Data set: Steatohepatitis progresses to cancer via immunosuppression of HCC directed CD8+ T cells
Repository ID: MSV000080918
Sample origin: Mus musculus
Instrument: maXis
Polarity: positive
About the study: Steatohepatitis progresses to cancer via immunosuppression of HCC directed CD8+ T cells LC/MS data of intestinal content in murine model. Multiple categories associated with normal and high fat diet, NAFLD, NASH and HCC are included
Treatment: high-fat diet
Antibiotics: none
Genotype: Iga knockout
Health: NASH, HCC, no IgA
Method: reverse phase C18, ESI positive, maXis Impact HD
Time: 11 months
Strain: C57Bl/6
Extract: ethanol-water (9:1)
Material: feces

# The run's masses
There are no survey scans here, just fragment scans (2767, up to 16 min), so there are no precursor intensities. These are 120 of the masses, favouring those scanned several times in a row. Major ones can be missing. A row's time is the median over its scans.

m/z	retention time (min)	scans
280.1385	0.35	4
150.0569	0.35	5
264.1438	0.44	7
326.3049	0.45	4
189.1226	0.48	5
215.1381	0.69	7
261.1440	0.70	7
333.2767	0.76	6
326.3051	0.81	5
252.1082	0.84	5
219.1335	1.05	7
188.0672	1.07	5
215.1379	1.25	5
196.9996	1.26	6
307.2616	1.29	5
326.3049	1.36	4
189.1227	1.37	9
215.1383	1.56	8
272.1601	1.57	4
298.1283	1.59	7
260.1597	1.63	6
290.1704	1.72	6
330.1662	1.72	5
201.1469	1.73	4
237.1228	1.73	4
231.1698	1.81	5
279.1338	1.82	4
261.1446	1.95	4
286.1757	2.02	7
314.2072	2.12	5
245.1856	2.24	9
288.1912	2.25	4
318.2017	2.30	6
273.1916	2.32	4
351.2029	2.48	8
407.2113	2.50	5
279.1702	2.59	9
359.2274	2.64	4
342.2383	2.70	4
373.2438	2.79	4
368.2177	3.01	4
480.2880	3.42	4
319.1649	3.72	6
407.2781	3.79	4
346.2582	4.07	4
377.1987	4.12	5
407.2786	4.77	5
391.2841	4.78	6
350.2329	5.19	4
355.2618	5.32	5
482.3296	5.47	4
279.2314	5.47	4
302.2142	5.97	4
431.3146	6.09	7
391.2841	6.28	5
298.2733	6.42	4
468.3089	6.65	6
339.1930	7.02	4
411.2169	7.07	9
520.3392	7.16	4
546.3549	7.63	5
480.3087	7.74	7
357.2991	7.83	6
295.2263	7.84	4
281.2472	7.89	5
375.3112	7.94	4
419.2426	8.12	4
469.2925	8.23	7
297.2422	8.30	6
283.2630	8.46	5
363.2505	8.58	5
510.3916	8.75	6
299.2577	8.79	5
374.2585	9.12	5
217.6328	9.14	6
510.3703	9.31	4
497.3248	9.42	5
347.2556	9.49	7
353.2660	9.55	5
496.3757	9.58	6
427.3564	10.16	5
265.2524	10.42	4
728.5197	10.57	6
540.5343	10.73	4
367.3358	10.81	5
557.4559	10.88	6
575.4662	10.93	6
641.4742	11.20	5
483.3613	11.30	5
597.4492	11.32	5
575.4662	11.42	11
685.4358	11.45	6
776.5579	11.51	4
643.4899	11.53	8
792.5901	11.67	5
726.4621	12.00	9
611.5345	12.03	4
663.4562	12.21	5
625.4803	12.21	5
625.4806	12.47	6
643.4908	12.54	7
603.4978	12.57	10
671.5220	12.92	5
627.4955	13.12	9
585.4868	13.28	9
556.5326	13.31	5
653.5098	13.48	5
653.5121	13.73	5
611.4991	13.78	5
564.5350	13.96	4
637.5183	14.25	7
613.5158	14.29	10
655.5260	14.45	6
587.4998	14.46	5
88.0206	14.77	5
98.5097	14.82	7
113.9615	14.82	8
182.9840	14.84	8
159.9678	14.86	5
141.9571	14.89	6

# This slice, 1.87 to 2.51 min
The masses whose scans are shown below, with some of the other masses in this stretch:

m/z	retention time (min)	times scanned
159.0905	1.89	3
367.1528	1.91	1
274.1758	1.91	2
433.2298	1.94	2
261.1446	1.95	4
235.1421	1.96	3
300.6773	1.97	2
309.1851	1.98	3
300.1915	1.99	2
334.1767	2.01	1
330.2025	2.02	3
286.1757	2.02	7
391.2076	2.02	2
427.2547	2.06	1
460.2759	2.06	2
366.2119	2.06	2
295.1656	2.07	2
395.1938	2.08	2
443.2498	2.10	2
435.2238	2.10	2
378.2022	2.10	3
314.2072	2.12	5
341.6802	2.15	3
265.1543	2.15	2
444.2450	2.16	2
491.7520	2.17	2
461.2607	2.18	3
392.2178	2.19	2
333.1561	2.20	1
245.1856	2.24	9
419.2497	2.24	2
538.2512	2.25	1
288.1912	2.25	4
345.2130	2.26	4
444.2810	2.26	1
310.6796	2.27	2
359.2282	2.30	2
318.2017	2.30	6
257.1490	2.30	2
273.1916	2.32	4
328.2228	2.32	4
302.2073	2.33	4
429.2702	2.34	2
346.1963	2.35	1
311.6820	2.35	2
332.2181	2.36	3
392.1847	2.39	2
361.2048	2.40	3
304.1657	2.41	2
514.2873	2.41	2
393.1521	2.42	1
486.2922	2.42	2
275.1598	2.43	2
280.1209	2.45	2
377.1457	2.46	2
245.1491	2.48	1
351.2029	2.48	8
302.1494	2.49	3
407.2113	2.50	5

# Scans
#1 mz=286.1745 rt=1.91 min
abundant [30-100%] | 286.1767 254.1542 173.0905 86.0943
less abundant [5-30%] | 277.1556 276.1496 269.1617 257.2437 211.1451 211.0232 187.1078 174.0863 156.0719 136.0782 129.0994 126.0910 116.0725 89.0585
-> Tentative composition C13H24N3O4+.

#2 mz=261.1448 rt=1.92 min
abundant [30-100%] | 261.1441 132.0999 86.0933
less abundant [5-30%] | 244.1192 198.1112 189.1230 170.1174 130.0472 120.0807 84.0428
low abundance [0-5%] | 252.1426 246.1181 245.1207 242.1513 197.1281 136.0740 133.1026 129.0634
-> Tentatively gamma-Glutamylleucine, CC(C)CC(NC(=O)CCC(N)C(=O)O)C(=O)O or a related isomer (C11H20N2O5, [M+H]+).
Structure candidates for C11H20N2O5 [M+H]+, most likely first: 0.43 gamma-Glutamylleucine, CC(C)CC(NC(=O)CCC(N)C(=O)O)C(=O)O | 0.23 gamma-Glu-Ile, CCC(C)C(NC(=O)CCC(N)C(=O)O)C(=O)O | 0.05 2-[[(4S)-4-amino-4-carboxybutanoyl]amino]hexanoic acid, CCCCC(NC(=O)CCC(N)C(=O)O)C(=O)O | 0.29 not listed
Annotated peaks: 84.0428: C4H6NO+ | 120.0807: C8H10N+ | 132.0999: C6H14NO2+ | 136.0740: C8H10NO+ | 170.1174: C9H16NO2+ | 189.1230: C8H17N2O3+ | 197.1281: C10H17N2O2+ | 198.1112: C10H16NO3+ | 261.1441: C11H21N2O5+ (precursor)

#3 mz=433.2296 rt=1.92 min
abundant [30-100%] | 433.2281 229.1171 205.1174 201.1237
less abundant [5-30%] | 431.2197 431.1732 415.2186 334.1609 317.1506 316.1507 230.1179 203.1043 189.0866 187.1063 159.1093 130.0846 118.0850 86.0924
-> Likely formula C18H32N4O8 ([M+H]+, ion C18H33N4O8+).
Structure candidates for C18H32N4O8 [M+H]+, most likely first: 0.14 CC(C)C(N)C(=O)NC(CCC(=O)O)C(=O)NC(CO)C(=O)NC(C(=O)O)C(C)C (in silico) | 0.86 not listed
Annotated peaks: 118.0850: C5H12NO2+ | 130.0846: C6H12NO2+ | 187.1063: C8H15N2O3+ | 189.0866: C7H13N2O4+ | 201.1237: C12H15N3+• | 203.1043: C13H15O2+ | 205.1174: C8H17N2O4+ | 229.1171: C10H17N2O4+ | 415.2186: C18H31N4O7+ | 433.2281: C18H33N4O8+ (precursor)

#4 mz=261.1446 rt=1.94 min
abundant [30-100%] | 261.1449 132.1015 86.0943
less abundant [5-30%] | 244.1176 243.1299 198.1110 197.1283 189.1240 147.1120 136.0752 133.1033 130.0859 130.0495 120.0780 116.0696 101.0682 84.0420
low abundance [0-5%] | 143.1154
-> Tentatively gamma-Glutamylleucine, CC(C)CC(NC(=O)CCC(N)C(=O)O)C(=O)O or a related isomer (C11H20N2O5, [M+H]+).
Annotated peaks: 116.0696: C5H10NO2+ | 130.0495: C5H8NO3+ | 130.0859: C6H12NO2+ | 132.1015: C6H14NO2+ | 136.0752: C8H10NO+ | 147.1120: C6H15N2O2+ | 197.1283: C10H17N2O2+ | 198.1110: C10H16NO3+ | 244.1176: C11H18NO5+ | 261.1449: C11H21N2O5+ (precursor)

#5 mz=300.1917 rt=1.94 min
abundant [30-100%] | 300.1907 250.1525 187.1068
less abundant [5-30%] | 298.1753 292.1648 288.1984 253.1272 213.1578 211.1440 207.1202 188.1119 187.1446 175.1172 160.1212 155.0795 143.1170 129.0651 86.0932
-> Likely formula C14H25N3O4 ([M+H]+, ion C14H26N3O4+).
Structure candidates for C14H25N3O4 [M+H]+, most likely first: 0.08 Ile-Pro-Ala, CCC(C)C(N)C(=O)N1CCCC1C(=O)NC(C)C(=O)O | 0.06 Ile-Ala-Pro, CCC(C)C(N)C(=O)NC(C)C(=O)N1CCCC1C(=O)O | 0.06 Leu-Ala-Pro, CC(C)CC(N)C(=O)NC(C)C(=O)N1CCCC1C(=O)O | 0.03 Leu-Pro-Ala, CC(C)CC(N)C(=O)N1CCCC1C(=O)NC(C)C(=O)O | 0.77 not listed
Annotated peaks: 129.0651: C5H9N2O2+ | 143.1170: C7H15N2O+ | 155.0795: C7H11N2O2+ | 187.1068: C8H15N2O3+ | 211.1440: C11H19N2O2+ | 213.1578: C11H21N2O2+ | 250.1525: C13H20N3O2+ | 300.1907: C14H26N3O4+ (precursor)

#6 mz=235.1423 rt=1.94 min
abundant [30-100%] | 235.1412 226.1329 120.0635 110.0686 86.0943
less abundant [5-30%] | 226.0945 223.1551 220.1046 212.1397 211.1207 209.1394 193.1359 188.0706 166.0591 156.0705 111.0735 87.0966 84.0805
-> Low-mass fragments fit 84.0805 C5H10N+. Commonly read as 84.0805 (lysine or pipecolate immonium), though other structures fit.

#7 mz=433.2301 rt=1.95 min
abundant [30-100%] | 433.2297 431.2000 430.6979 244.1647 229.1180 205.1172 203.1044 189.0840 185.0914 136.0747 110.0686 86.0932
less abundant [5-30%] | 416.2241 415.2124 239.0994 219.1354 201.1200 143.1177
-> Tentative composition C18H33N4O8+. This scan alone may not settle the call.
Annotated peaks: 136.0747: C8H10NO+ | 143.1177: C7H15N2O+ | 185.0914: C8H13N2O3+ | 203.1044: C13H15O2+ | 205.1172: C8H17N2O4+ | 229.1180: C10H17N2O4+ | 239.0994: C11H15N2O4+ | 244.1647: C11H22N3O3+ | 416.2241: C18H32N4O7+• | 433.2297: C18H33N4O8+ (precursor)

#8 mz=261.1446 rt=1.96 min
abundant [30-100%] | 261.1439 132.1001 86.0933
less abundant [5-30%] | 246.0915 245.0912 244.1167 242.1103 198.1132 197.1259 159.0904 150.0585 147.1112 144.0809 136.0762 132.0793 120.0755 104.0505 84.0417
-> The ion is C11H21N2O5+. This scan alone may not settle the call.

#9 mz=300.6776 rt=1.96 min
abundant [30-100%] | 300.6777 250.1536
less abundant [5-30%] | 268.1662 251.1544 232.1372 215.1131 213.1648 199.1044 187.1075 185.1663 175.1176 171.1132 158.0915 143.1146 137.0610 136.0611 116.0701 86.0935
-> Unassigned.

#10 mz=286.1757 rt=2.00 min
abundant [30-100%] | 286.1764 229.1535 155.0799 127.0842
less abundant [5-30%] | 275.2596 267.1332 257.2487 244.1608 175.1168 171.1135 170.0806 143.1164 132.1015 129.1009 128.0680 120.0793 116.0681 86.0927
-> Likely formula C13H23N3O4 ([M+H]+, ion C13H24N3O4+).

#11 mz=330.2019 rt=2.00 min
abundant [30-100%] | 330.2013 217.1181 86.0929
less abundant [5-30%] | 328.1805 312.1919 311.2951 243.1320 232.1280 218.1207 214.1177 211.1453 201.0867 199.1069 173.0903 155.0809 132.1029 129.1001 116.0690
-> Likely formula C15H27N3O5 ([M+H]+, ion C15H28N3O5+).
Structure candidates for C15H27N3O5 [M+H]+, most likely first: 0.19 Ile-Pro-Thr, CCC(C)C(N)C(=O)N1CCCC1C(=O)NC(C(=O)O)C(C)O | 0.06 Leu-Pro-Thr, CC(C)CC(N)C(=O)N1CCCC1C(=O)NC(C(=O)O)C(C)O | 0.03 Ile-Thr-Pro, CCC(C)C(N)C(=O)NC(C(=O)N1CCCC1C(=O)O)C(C)O | 0.72 not listed
Annotated peaks: 116.0690: C5H10NO2+ | 155.0809: C7H11N2O2+ | 173.0903: C7H13N2O3+ | 199.1069: C9H15N2O3+ | 201.0867: C8H13N2O4+ | 214.1177: C9H16N3O3+ | 217.1181: C9H17N2O4+ | 232.1280: C9H18N3O4+ | 243.1320: C11H19N2O4+ | 312.1919: C15H26N3O4+ | 330.2013: C15H28N3O5+ (precursor)

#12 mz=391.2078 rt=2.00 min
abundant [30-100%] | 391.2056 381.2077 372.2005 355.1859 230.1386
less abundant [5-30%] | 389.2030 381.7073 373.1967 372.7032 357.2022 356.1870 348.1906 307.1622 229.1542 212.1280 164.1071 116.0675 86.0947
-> Likely formula C17H30N2O8 ([M+H]+, ion C17H31N2O8+). This scan alone may not settle the call.
Structure candidates for C17H30N2O8 [M+H]+, most likely first: 0.14 CC(C)CC(NCC(=O)C(O)C(O)C(O)CO)C(=O)N1CCCC1C(=O)O (in silico) | 0.86 not listed
Annotated peaks: 86.0947: C5H12N+ | 164.1071: C10H14NO+ | 212.1280: C11H18NO3+ | 229.1542: C11H21N2O3+ | 230.1386: C11H20NO4+ | 307.1622: C16H23N2O4+ | 355.1859: C17H27N2O6+ | 373.1967: C17H29N2O7+ | 391.2056: C17H31N2O8+ (precursor)

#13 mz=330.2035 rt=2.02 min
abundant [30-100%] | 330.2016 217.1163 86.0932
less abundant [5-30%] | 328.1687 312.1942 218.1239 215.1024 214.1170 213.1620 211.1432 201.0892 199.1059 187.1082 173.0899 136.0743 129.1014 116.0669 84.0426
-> Likely formula C15H27N3O5 ([M+H]+, ion C15H28N3O5+). This scan alone may not settle the call.
Structure candidates for C15H27N3O5 [M+H]+, most likely first: 0.06 Thr-Ile-Pro, CCC(C)C(NC(=O)C(N)C(C)O)C(=O)N1CCCC1C(=O)O | 0.04 Thr-Leu-Pro, CC(C)CC(NC(=O)C(N)C(C)O)C(=O)N1CCCC1C(=O)O | 0.04 Ile-Thr-Pro, CCC(C)C(N)C(=O)NC(C(=O)N1CCCC1C(=O)O)C(C)O | 0.03 Leu-Thr-Pro, CC(C)CC(N)C(=O)NC(C(=O)N1CCCC1C(=O)O)C(C)O | 0.83 not listed
Annotated peaks: 84.0426: C4H6NO+ | 129.1014: C6H13N2O+ | 136.0743: C8H10NO+ | 173.0899: C7H13N2O3+ | 199.1059: C9H15N2O3+ | 201.0892: C13H13O2+ | 211.1432: C11H19N2O2+ | 214.1170: C9H16N3O3+ | 215.1024: C9H15N2O4+ | 217.1163: C9H17N2O4+ | 330.2016: C15H28N3O5+ (precursor)

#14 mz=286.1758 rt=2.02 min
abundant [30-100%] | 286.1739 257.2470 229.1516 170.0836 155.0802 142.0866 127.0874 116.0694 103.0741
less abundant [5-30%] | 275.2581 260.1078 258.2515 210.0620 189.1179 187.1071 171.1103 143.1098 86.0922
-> Tentative composition C13H24N3O4+. This scan alone may not settle the call.

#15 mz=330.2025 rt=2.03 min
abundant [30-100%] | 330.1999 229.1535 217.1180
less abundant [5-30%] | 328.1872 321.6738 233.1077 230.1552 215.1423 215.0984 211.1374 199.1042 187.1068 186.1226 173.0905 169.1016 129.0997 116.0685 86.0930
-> Likely formula C15H27N3O5 ([M+H]+, ion C15H28N3O5+). This scan alone may not settle the call.
Structure candidates for C15H27N3O5 [M+H]+, most likely first: 0.07 Thr-Ile-Pro, CCC(C)C(NC(=O)C(N)C(C)O)C(=O)N1CCCC1C(=O)O | 0.05 Thr-Leu-Pro, CC(C)CC(NC(=O)C(N)C(C)O)C(=O)N1CCCC1C(=O)O | 0.04 Ile-Thr-Pro, CCC(C)C(N)C(=O)NC(C(=O)N1CCCC1C(=O)O)C(C)O | 0.03 Leu-Thr-Pro, CC(C)CC(N)C(=O)NC(C(=O)N1CCCC1C(=O)O)C(C)O | 0.81 not listed
Annotated peaks: 173.0905: C7H13N2O3+ | 186.1226: C8H16N3O2+ | 187.1068: C8H15N2O3+ | 217.1180: C9H17N2O4+ | 229.1535: C11H21N2O3+ | 330.1999: C15H28N3O5+ (precursor)

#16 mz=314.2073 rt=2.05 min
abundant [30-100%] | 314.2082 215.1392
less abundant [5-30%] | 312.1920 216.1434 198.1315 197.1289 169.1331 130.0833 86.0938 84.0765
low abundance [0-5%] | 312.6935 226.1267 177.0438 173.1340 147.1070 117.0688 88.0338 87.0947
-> Tentative composition C15H28N3O4+.
Structure candidates for C15H27N3O4 [M+H]+, most likely first: 0.21 Val-Pro-Val, CC(C)C(N)C(=O)N1CCCC1C(=O)NC(C(=O)O)C(C)C | 0.79 not listed
Annotated peaks: 117.0688: C9H9+ | 169.1331: C9H17N2O+ | 215.1392: C10H19N2O3+ | 314.2082: C15H28N3O4+ (precursor)

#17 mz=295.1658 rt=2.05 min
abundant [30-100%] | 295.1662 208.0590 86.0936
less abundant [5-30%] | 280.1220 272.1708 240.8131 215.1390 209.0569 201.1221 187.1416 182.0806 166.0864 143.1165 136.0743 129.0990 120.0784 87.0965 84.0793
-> Likely formula C15H22N2O4 ([M+H]+, ion C15H23N2O4+).
Annotated peaks: 84.0793: C5H10N+ | 136.0743: C8H10NO+ | 143.1165: C7H15N2O+ | 166.0864: C9H12NO2+ | 182.0806: C9H12NO3+ | 187.1416: C9H19N2O2+ | 201.1221: C9H17N2O3+ | 208.0590: C10H10NO4+ | 215.1390: C10H19N2O3+ | 295.1662: C15H23N2O4+ (precursor)

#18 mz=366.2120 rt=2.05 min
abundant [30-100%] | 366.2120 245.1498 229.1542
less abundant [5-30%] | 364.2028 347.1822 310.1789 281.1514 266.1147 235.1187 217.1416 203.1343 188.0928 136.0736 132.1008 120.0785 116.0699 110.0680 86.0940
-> Tentative composition C17H28N5O4+. This scan alone may not settle the call.
Structure candidates for C17H27N5O4 [M+H]+, most likely first: 0.09 CCC(C)C(NC(=O)C1CCCN1C(=O)C(N)Cc1cnc[nH]1)C(=O)O | 0.06 CC(C)CC(NC(=O)C1CCCN1C(=O)C(N)Cc1cnc[nH]1)C(=O)O | 0.04 CC(C)CC(NC(=O)C(N)Cc1cnc[nH]1)C(=O)N1CCCC1C(=O)O | 0.04 CCC(C)C(NC(=O)C(N)Cc1cnc[nH]1)C(=O)N1CCCC1C(=O)O | 0.77 not listed
Annotated peaks: 116.0699: C5H10NO2+ | 132.1008: C6H14NO2+ | 188.0928: C9H10N5+ | 217.1416: C11H21O4+ | 229.1542: C11H21N2O3+ | 245.1498: C11H21N2O4+ | 266.1147: C15H14N4O+• | 366.2120: C17H28N5O4+ (precursor)

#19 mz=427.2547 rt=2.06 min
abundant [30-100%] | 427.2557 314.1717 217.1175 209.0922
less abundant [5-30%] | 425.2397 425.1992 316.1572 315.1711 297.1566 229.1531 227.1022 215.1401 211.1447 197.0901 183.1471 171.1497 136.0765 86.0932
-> Likely formula C20H34N4O6 ([M+H]+, ion C20H35N4O6+).
Structure candidates for C20H34N4O6 [M+H]+, most likely first: 0.06 CCC(C)C(N)C(=O)N1CCCC1C(=O)N1CCCC1C(=O)NC(C(=O)O)C(C)O (in silico) | 0.05 CC(C)CC(N)C(=O)N1CCCC1C(=O)N1CCCC1C(=O)NC(C(=O)O)C(C)O (in silico) | 0.89 not listed
Annotated peaks: 183.1471: C10H19N2O+ | 197.0901: C9H13N2O3+ | 209.0922: C10H13N2O3+ | 217.1175: C9H17N2O4+ | 227.1022: C10H15N2O4+ | 229.1531: C11H21N2O3+ | 297.1566: C18H21N2O2+ | 427.2557: C20H35N4O6+ (precursor)

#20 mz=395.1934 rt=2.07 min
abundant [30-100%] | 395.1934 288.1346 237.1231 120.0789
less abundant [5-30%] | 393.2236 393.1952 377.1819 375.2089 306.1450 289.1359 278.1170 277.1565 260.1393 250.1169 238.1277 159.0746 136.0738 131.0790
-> Tentative composition C18H27N4O6+.
Annotated peaks: 120.0789: C8H10N+ | 159.0746: C6H11N2O3+ | 237.1231: C12H17N2O3+ | 250.1169: C12H16N3O3+ | 377.1819: C18H25N4O5+ | 395.1934: C18H27N4O6+ (precursor)

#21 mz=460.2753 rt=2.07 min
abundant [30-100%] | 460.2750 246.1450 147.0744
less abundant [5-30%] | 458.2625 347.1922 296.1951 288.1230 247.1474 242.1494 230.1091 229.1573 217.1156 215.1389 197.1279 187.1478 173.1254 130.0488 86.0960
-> Likely formula C20H37N5O7 ([M+H]+, ion C20H38N5O7+).
Annotated peaks: 86.0960: C5H12N+ | 130.0488: C5H8NO3+ | 187.1478: C14H19+ | 197.1279: C10H17N2O2+ | 215.1389: C10H19N2O3+ | 229.1573: C16H21O+ | 242.1494: C11H20N3O3+ | 296.1951: C15H26N3O3+ | 460.2750: C20H38N5O7+ (precursor)

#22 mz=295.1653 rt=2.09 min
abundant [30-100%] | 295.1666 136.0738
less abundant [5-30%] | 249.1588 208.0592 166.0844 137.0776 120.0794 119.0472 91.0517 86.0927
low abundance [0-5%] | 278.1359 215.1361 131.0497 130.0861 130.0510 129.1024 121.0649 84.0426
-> C15H22N2O4, [M+H]+: H-Tyr-Leu-OH or an isomer (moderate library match). CC(C)CC(NC(=O)C(N)Cc1ccc(O)cc1)C(=O)O.
Annotated peaks: 119.0472: C8H7O+ | 120.0794: C8H10N+ | 121.0649: C8H9O+ | 129.1024: C6H13N2O+ | 130.0861: C6H12NO2+ | 136.0738: C8H10NO+ | 166.0844: C9H12NO2+ | 249.1588: C14H21N2O2+ | 278.1359: C15H20NO4+ | 295.1666: C15H23N2O4+ (precursor)

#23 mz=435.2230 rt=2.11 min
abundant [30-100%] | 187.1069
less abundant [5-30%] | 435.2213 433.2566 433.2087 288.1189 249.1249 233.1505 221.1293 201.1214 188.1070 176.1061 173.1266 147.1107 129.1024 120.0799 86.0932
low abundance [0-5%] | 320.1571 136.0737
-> Tentative composition C21H31N4O6+.
Annotated peaks: 120.0799: C8H10N+ | 129.1024: C6H13N2O+ | 147.1107: C6H15N2O2+ | 173.1266: C8H17N2O2+ | 176.1061: C11H14NO+ | 187.1069: C8H15N2O3+ | 188.1070: C12H14NO+ | 201.1214: C9H17N2O3+ | 249.1249: C18H17O+ | 320.1571: C16H22N3O4+ | 435.2213: C21H31N4O6+ (precursor)

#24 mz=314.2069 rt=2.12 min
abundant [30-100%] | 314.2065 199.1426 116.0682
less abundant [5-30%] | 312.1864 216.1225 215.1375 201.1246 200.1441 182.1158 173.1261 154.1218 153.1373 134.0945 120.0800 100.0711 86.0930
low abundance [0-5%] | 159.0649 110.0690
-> Likely formula C15H27N3O4 ([M+H]+, ion C15H28N3O4+).
Annotated peaks: 120.0800: C8H10N+ | 134.0945: C9H12N+ | 153.1373: C9H17N2+ | 154.1218: C9H16NO+ | 159.0649: C7H11O4+ | 173.1261: C8H17N2O2+ | 182.1158: C10H16NO2+ | 199.1426: C10H19N2O2+ | 215.1375: C10H19N2O3+ | 216.1225: C10H18NO4+ | 314.2065: C15H28N3O4+ (precursor)

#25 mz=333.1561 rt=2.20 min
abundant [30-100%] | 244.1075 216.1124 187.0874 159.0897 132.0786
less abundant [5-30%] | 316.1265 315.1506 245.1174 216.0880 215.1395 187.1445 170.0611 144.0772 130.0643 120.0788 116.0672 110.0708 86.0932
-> Tentative composition C16H21N4O4+. Class: Carboxylic acids and derivatives.
Structure candidates for C16H20N4O4 [M+H]+, most likely first: 0.15 CC(NC(=O)C(Cc1c[nH]c2ccccc12)NC(=O)CN)C(=O)O | 0.08 NC(=O)C(Cc1c[nH]c2ccccc12)NC(=O)CCC(N)C(=O)O | 0.05 CC(NC(=O)CNC(=O)C(N)Cc1c[nH]c2ccccc12)C(=O)O | 0.05 tryptophylglutamine, NC(=O)CCC(NC(=O)C(N)Cc1c[nH]c2ccccc12)C(=O)O | 0.67 not listed
Annotated peaks: 110.0708: C5H8N3+ | 120.0788: C8H10N+ | 130.0643: C9H8N+ | 159.0897: C10H11N2+ | 215.1395: C13H17N3+• | 216.1124: C12H14N3O+ | 244.1075: C13H14N3O2+ | 316.1265: C16H18N3O4+

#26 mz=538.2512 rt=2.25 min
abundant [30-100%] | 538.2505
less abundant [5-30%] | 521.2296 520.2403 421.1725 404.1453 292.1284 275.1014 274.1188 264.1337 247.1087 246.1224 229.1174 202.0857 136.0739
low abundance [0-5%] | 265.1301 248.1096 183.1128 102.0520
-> Tentative composition C24H36N5O9+. This scan alone may not settle the call.
Annotated peaks: 136.0739: C8H10NO+ | 183.1128: C9H15N2O2+ | 202.0857: C12H12NO2+ | 229.1174: C10H17N2O4+ | 246.1224: C13H16N3O2+ | 264.1337: C13H18N3O3+ | 275.1014: C14H15N2O4+ | 292.1284: C14H18N3O4+ | 520.2403: C24H34N5O8+ | 538.2505: C24H36N5O9+ (precursor)

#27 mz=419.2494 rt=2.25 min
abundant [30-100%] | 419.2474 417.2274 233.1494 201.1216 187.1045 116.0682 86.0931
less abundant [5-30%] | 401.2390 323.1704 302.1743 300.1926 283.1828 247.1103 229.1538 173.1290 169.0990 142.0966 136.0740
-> Tentative composition C18H35N4O7+.
Annotated peaks: 136.0740: C8H10NO+ | 142.0966: C6H12N3O+ | 169.0990: C13H13+ | 201.1216: C9H17N2O3+ | 229.1538: C11H21N2O3+ | 233.1494: C10H21N2O4+ | 283.1828: C11H27N2O6+ | 323.1704: C15H23N4O4+ | 401.2390: C18H33N4O6+ | 419.2474: C18H35N4O7+ (precursor)

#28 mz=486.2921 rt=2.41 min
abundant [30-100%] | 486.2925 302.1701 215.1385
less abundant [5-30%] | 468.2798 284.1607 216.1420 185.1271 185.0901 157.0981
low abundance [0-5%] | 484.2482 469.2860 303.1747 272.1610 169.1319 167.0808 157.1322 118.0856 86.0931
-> Likely formula C22H39N5O7 ([M+H]+, ion C22H40N5O7+).
Structure candidates for C22H39N5O7 [M+H]+, most likely first: 0.09 CC(C)CC(N)C(=O)NC(C)C(=O)NC(CO)C(=O)N1CCCC1C(=O)NC(C(=O)O)C(C)C (in silico) | 0.03 CC(C)CC(NC(=O)C(C)N)C(=O)NC(CO)C(=O)N1CCCC1C(=O)NC(C(=O)O)C(C)C (in silico) | 0.88 not listed
Annotated peaks: 185.0901: C8H13N2O3+ | 185.1271: C9H17N2O2+ | 215.1385: C10H19N2O3+ | 302.1701: C13H24N3O5+ | 468.2798: C22H38N5O6+ | 486.2925: C22H40N5O7+ (precursor)

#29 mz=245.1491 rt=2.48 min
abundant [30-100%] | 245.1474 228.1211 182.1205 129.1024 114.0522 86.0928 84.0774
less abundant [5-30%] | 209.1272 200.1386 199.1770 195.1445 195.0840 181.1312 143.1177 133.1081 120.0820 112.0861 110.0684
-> Likely formula C11H20N2O4 ([M+H]+, ion C11H21N2O4+).

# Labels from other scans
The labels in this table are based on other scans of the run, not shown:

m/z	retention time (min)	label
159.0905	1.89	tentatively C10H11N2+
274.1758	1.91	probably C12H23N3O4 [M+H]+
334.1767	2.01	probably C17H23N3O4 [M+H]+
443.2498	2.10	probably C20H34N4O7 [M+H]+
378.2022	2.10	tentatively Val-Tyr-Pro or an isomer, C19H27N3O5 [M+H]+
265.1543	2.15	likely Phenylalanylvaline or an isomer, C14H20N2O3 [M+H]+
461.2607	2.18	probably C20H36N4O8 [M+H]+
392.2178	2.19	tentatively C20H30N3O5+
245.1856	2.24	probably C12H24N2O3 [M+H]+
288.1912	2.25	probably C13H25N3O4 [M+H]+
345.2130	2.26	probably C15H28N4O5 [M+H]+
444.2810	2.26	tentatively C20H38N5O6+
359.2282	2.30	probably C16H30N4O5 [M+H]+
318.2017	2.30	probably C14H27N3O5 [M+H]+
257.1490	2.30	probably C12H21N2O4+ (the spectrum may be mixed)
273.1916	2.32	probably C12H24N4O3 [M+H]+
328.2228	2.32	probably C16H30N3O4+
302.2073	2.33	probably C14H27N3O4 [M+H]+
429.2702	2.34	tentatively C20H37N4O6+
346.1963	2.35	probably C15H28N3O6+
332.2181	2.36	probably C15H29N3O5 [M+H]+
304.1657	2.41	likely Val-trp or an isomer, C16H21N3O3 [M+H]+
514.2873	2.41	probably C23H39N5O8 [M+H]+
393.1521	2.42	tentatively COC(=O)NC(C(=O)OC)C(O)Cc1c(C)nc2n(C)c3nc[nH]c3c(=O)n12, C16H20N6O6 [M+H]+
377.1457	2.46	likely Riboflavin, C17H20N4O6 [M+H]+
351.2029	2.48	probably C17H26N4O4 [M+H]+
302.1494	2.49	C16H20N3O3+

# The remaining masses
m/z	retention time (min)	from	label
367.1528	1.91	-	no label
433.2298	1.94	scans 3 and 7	probably C18H32N4O8 [M+H]+
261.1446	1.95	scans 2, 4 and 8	tentatively gamma-Glutamylleucine or an isomer, C11H20N2O5 [M+H]+
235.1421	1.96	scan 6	no label
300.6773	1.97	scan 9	no label
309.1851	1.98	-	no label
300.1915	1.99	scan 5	probably C14H25N3O4 [M+H]+
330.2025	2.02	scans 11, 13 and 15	probably C15H27N3O5 [M+H]+
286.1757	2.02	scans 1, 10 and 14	probably C13H23N3O4 [M+H]+
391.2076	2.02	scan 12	probably C17H30N2O8 [M+H]+
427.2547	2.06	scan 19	probably C20H34N4O6 [M+H]+
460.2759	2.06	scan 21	probably C20H37N5O7 [M+H]+
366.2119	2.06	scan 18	tentatively C17H28N5O4+
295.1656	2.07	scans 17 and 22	tentatively H-Tyr-Leu-OH or an isomer, C15H22N2O4 [M+H]+
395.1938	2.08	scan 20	tentatively C18H27N4O6+
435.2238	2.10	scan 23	tentatively C21H31N4O6+
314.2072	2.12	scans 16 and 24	probably C15H27N3O4 [M+H]+
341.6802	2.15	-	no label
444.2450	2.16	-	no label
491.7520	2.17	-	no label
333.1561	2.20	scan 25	tentatively C16H21N4O4+
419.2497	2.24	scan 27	tentatively C18H35N4O7+
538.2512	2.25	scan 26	tentatively C24H36N5O9+
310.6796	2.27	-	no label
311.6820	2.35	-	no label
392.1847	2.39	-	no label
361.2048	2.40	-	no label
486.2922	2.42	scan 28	probably C22H39N5O7 [M+H]+
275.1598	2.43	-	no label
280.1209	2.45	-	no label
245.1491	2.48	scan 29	probably C11H20N2O4 [M+H]+
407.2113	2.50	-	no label